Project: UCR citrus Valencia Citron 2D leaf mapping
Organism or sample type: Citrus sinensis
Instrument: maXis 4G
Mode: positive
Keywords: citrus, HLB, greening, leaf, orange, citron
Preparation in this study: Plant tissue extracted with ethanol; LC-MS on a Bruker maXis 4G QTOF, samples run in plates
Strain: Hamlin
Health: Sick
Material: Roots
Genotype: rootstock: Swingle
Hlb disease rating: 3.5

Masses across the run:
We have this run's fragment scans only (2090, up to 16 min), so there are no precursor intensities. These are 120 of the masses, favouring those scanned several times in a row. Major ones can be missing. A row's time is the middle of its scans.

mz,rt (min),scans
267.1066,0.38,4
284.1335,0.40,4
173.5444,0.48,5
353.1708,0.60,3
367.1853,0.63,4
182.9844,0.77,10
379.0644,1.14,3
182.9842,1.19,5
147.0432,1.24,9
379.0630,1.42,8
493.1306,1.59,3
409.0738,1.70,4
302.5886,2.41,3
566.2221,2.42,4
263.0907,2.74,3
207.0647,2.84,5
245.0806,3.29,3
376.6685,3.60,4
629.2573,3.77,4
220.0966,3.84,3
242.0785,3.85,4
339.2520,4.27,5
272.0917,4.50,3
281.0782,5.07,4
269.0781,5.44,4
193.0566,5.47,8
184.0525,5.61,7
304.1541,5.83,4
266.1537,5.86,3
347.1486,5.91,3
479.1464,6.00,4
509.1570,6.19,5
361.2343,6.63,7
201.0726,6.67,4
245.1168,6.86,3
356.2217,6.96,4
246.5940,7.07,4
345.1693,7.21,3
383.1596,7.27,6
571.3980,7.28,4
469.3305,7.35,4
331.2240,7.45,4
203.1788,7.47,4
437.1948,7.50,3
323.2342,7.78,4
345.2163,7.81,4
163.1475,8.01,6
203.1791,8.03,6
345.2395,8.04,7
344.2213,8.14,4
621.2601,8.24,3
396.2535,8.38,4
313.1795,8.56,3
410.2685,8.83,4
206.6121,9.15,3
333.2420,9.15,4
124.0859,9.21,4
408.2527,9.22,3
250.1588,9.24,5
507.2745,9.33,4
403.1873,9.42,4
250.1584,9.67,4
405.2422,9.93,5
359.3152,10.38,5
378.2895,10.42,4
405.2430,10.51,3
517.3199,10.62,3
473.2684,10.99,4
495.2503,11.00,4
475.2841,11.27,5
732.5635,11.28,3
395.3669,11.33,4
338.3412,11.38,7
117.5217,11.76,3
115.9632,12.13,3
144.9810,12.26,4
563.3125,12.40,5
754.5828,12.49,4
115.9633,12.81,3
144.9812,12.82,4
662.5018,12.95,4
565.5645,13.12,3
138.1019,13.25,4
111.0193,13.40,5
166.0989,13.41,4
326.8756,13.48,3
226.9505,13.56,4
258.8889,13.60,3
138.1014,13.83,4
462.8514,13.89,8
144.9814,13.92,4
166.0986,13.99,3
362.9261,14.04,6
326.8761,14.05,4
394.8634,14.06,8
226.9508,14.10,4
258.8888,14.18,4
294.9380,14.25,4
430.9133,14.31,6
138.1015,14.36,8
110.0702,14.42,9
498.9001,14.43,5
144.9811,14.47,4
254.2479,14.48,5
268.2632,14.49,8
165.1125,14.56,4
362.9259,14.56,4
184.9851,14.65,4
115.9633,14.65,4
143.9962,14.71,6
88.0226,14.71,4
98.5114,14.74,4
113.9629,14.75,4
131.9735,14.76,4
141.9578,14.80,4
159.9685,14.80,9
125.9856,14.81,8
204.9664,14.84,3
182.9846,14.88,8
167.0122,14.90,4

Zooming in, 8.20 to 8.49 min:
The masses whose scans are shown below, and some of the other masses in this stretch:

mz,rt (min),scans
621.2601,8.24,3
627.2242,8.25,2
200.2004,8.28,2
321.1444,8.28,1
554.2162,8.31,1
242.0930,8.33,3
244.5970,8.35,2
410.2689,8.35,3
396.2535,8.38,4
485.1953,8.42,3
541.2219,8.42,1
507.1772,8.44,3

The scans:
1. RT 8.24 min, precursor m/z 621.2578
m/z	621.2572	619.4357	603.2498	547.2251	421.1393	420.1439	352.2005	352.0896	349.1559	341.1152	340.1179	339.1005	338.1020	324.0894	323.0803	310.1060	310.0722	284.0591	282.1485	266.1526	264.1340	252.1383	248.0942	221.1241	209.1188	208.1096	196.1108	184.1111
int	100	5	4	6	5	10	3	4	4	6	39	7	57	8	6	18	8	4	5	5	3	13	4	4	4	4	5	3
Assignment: Ranked ion formulas (unconfirmed): C37H37N2O7+, score 0.13.

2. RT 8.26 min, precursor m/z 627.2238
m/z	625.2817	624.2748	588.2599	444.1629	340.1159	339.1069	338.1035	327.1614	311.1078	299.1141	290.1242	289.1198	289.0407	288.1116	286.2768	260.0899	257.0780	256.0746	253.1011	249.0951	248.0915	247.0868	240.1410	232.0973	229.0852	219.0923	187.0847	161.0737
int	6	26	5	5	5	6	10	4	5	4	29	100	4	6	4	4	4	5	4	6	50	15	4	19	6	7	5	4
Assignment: Ranked ion formulas (unconfirmed): C24H39N2O17+, score 0.16.

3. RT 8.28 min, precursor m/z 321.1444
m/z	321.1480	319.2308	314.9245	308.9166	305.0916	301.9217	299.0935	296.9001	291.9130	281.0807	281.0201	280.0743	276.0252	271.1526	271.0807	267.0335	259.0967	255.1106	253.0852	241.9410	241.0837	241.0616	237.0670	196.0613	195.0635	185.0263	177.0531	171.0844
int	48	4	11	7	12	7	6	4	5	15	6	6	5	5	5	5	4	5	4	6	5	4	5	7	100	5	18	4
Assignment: Ion formula probably C19H22NaO3+. This ion alone may not settle the call. Some main peaks are unassigned, so the spectrum may be mixed.

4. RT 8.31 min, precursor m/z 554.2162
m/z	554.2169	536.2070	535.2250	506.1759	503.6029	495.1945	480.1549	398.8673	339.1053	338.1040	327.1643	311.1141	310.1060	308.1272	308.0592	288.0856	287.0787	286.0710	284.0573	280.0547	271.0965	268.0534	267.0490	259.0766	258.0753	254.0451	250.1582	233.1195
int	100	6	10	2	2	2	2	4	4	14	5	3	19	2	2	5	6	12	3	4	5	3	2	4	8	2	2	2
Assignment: Ranked ion formulas (unconfirmed): C25H36N3O9S+, score 0.14. Neutral losses: H2O to 536.2070.

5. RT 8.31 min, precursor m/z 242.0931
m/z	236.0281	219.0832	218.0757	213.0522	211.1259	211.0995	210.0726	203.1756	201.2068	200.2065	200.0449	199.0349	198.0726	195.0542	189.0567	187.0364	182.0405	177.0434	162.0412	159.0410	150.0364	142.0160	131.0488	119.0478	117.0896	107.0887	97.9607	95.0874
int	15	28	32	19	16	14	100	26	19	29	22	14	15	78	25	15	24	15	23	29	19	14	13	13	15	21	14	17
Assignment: Neutral losses: C3H6 to 200.0449.

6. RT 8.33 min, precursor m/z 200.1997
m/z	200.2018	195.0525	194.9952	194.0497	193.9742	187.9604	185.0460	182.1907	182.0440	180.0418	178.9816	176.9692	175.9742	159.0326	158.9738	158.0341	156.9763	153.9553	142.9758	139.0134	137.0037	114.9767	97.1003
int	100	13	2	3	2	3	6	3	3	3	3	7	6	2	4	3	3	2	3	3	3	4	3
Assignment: Ion formula probably C12H26NO+. A better scan would help confirm this.

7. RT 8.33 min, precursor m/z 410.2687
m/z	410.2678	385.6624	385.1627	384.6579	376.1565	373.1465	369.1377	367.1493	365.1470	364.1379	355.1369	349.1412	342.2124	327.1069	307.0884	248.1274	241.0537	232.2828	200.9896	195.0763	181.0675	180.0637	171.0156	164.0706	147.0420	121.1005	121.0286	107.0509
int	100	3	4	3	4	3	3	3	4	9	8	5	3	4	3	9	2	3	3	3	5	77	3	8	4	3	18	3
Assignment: Ranked ion formulas (unconfirmed): C26H36NO3+, score 0.53. If right, neutral C26H35NO3, [M+H]+. Under C26H36NO3+: fragments: 248.1274 C14H18NO3+, 180.0637 C9H10NO3+, 164.0706 C9H10NO2+, 147.0420 C9H7O2+, 121.1005 C9H13+, 121.0286 C7H5O2+.

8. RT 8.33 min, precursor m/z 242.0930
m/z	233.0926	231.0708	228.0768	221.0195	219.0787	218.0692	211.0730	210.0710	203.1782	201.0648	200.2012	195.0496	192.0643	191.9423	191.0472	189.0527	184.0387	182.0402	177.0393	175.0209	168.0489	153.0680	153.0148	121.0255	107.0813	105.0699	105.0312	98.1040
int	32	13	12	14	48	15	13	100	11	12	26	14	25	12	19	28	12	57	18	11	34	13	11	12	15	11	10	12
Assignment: Low-mass fragments fit 105.0699 C8H9+.

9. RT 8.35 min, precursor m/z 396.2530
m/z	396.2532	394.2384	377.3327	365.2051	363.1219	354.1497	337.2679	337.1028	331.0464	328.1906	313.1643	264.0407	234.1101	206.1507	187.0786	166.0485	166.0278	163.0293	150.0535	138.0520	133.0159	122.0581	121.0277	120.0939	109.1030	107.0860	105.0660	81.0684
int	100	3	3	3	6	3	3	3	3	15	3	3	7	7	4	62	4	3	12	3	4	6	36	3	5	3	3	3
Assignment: Ion formula probably C25H34NO3+.
Assigned peaks:
  81.0684 C6H9+
  107.0860 C8H11+
  121.0277 C7H5O2+
  122.0581 C7H8NO+
  150.0535 C8H8NO2+
  166.0485 C8H8NO3+
  234.1101 C13H16NO3+
  328.1906 C20H26NO3+ (loss of C5H8)
  396.2532 C25H34NO3+ (precursor)

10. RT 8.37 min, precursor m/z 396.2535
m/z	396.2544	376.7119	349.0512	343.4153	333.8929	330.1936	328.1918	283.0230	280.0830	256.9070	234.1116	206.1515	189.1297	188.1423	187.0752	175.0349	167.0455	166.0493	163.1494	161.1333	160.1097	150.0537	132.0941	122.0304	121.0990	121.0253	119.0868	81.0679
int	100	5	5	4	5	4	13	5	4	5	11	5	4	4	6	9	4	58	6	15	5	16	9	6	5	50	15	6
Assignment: C25H34NO3+; most likely C25H33NO3 as [M+H]+. No structure assigned. A better scan would help confirm this.
Assigned peaks:
  150.0537 C8H8NO2+
  166.0493 C8H8NO3+
  187.0752 C12H11O2+
  188.1423 C13H18N+
  206.1515 C13H20NO+
  234.1116 C13H16NO3+
  328.1918 C20H26NO3+ (loss of C5H8)
  396.2544 C25H34NO3+ (precursor)

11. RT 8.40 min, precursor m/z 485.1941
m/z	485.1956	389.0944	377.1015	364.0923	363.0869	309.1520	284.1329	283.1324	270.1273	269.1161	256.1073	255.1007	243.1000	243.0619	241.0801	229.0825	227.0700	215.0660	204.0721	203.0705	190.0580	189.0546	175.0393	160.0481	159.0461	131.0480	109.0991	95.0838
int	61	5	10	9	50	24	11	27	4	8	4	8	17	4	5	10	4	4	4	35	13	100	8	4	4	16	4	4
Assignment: C30H29O6+; most likely C30H28O6 as [M+H]+. No structure assigned. Likely class: Coumarins and derivatives.
Assigned peaks:
  131.0480 C9H7O+
  175.0393 C10H7O3+
  189.0546 C11H9O3+
  203.0705 C12H11O3+
  227.0700 C14H11O3+
  243.1000 C15H15O3+
  255.1007 C16H15O3+
  269.1161 C17H17O3+
  283.1324 C18H19O3+
  363.0869 C21H15O6+
  377.1015 C22H17O6+
  485.1956 C30H29O6+ (precursor)

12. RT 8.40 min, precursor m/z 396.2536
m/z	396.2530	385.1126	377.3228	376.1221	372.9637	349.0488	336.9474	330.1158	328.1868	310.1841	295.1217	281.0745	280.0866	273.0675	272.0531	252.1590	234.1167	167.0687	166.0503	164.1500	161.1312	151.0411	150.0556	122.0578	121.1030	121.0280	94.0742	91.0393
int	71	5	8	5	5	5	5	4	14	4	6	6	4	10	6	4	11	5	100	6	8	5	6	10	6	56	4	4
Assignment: C25H34NO3+; most likely C25H33NO3 as [M+H]+. No structure assigned. A better scan would help confirm this.
Assigned peaks:
  91.0393 C3H7O3+
  121.0280 C7H5O2+
  150.0556 C8H8NO2+
  161.1312 C12H17+
  166.0503 C8H8NO3+
  167.0687 C9H11O3+
  252.1590 C14H22NO3+
  328.1868 C20H26NO3+ (loss of C5H8)
  396.2530 C25H34NO3+ (precursor)

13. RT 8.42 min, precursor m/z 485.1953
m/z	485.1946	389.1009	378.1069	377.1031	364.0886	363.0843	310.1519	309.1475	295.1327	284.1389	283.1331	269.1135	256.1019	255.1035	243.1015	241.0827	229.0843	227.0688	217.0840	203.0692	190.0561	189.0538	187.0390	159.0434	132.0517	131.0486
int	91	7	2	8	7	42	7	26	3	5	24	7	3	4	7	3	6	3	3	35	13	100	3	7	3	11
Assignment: C30H29O6+; most likely C30H28O6 as [M+H]+. No structure assigned. Likely class: Coumarins and derivatives.
Assigned peaks:
  131.0486 C9H7O+
  159.0434 C10H7O2+
  189.0538 C11H9O3+
  203.0692 C12H11O3+
  229.0843 C14H13O3+
  243.1015 C15H15O3+
  283.1331 C18H19O3+
  309.1475 C20H21O3+
  363.0843 C21H15O6+
  377.1031 C22H17O6+
  389.1009 C23H17O6+ (loss of C7H12)
  485.1946 C30H29O6+ (precursor)

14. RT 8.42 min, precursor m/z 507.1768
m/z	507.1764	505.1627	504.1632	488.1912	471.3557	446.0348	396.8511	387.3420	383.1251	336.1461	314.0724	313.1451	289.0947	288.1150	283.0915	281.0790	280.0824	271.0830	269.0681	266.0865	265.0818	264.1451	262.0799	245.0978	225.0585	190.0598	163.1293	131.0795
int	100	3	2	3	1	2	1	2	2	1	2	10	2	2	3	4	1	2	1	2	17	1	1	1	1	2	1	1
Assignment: Appears at about the same time as scan 11, and together they fit one molecule, C30H28O6, as [M+H]+ there and [M+Na]+ here. So this ion is probably C30H28NaO6+.
Assigned peaks:
  265.0818 C15H14NaO3+
  283.0915 C15H16NaO4+
  507.1764 C30H28NaO6+ (precursor)

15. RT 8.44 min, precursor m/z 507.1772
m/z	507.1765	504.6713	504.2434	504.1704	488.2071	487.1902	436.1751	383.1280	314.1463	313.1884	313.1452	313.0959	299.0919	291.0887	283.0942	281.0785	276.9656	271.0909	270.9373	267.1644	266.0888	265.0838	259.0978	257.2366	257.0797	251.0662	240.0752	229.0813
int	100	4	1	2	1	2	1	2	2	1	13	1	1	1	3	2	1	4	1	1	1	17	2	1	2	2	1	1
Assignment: Elutes with scan 11, and the two masses fit one molecule, C30H28O6, as [M+H]+ there and [M+Na]+ here. So this ion is probably C30H28NaO6+.
Assigned peaks:
  229.0813 C12H14NaO3+
  251.0662 C14H12NaO3+
  271.0909 C14H16NaO4+
  299.0919 C17H15O5+
  383.1280 C25H19O4+
  507.1765 C30H28NaO6+ (precursor)

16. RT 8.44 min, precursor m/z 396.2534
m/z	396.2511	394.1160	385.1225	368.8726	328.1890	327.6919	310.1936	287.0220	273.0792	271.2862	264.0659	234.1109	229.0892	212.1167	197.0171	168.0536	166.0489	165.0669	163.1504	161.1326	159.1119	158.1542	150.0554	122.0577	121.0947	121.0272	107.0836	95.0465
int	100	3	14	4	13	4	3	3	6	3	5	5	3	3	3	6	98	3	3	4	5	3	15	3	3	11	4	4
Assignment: Ion formula probably C25H34NO3+. A better scan would help confirm this.
Assigned peaks:
  107.0836 C8H11+
  121.0272 C7H5O2+
  150.0554 C8H8NO2+
  166.0489 C8H8NO3+
  234.1109 C13H16NO3+
  328.1890 C20H26NO3+ (loss of C5H8)
  396.2511 C25H34NO3+ (precursor)

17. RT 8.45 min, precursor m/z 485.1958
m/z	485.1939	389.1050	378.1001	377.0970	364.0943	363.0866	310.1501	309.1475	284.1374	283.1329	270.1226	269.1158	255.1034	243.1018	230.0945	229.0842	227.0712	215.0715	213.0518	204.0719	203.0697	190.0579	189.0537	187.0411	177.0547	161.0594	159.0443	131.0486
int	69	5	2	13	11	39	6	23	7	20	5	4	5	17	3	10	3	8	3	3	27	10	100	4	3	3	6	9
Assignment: C30H29O6+; most likely C30H28O6 as [M+H]+. No structure assigned. Likely class: Coumarins and derivatives.
Assigned peaks:
  131.0486 C9H7O+
  159.0443 C10H7O2+
  189.0537 C11H9O3+
  203.0697 C12H11O3+
  229.0842 C14H13O3+
  243.1018 C15H15O3+
  283.1329 C18H19O3+
  309.1475 C20H21O3+
  363.0866 C21H15O6+
  377.0970 C22H17O6+
  485.1939 C30H29O6+ (precursor)

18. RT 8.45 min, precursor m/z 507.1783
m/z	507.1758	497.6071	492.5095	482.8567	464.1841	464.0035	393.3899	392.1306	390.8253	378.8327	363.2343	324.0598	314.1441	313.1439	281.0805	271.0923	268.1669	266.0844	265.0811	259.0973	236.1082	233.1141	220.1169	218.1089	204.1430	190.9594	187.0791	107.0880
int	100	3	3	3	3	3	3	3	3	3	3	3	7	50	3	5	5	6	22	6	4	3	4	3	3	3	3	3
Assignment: Comes out with scan 11, and the two masses fit one molecule, C30H28O6, as [M+H]+ there and [M+Na]+ here. That would make the ion C30H28NaO6+.
Assigned peaks:
  259.0973 C15H15O4+
  265.0811 C15H14NaO3+
  271.0923 C14H16NaO4+
  281.0805 C17H13O4+
  313.1439 C19H21O4+
  507.1758 C30H28NaO6+ (precursor)
Structure candidates for C30H28O6 [M+Na]+, most likely first:
  COc1ccc2ccc(=O)oc2c1C=CC1(C)CCC(C)=CC1c1c(OC)ccc2ccc(=O)oc12, p=14%
  COc1ccc2ccc(=O)oc2c1C=CC1(C)CC(C)C=CC1c1c(OC)ccc2ccc(=O)oc12, p=9%
  other, p=77%

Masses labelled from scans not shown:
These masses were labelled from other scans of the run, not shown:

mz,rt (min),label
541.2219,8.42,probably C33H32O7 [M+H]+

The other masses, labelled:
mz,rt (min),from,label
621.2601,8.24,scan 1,not assigned
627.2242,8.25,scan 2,not assigned
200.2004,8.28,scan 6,tentatively C12H26NO+
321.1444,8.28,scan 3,tentatively C19H22NaO3+ (the spectrum may be mixed)
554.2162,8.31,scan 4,not assigned
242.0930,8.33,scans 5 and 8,not assigned
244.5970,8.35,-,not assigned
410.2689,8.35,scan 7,not assigned
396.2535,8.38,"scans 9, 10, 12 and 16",probably C25H33NO3 [M+H]+
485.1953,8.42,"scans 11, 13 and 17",probably C30H28O6 [M+H]+
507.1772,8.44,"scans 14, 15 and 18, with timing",probably [M+Na]+ of the molecule that gives 485.1953 (C30H28O6)

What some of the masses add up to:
- At 8.42 min, 2 masses probably come from one molecule, C30H28O6: 485.1953 [M+H]+ and 507.1772 [M+Na]+.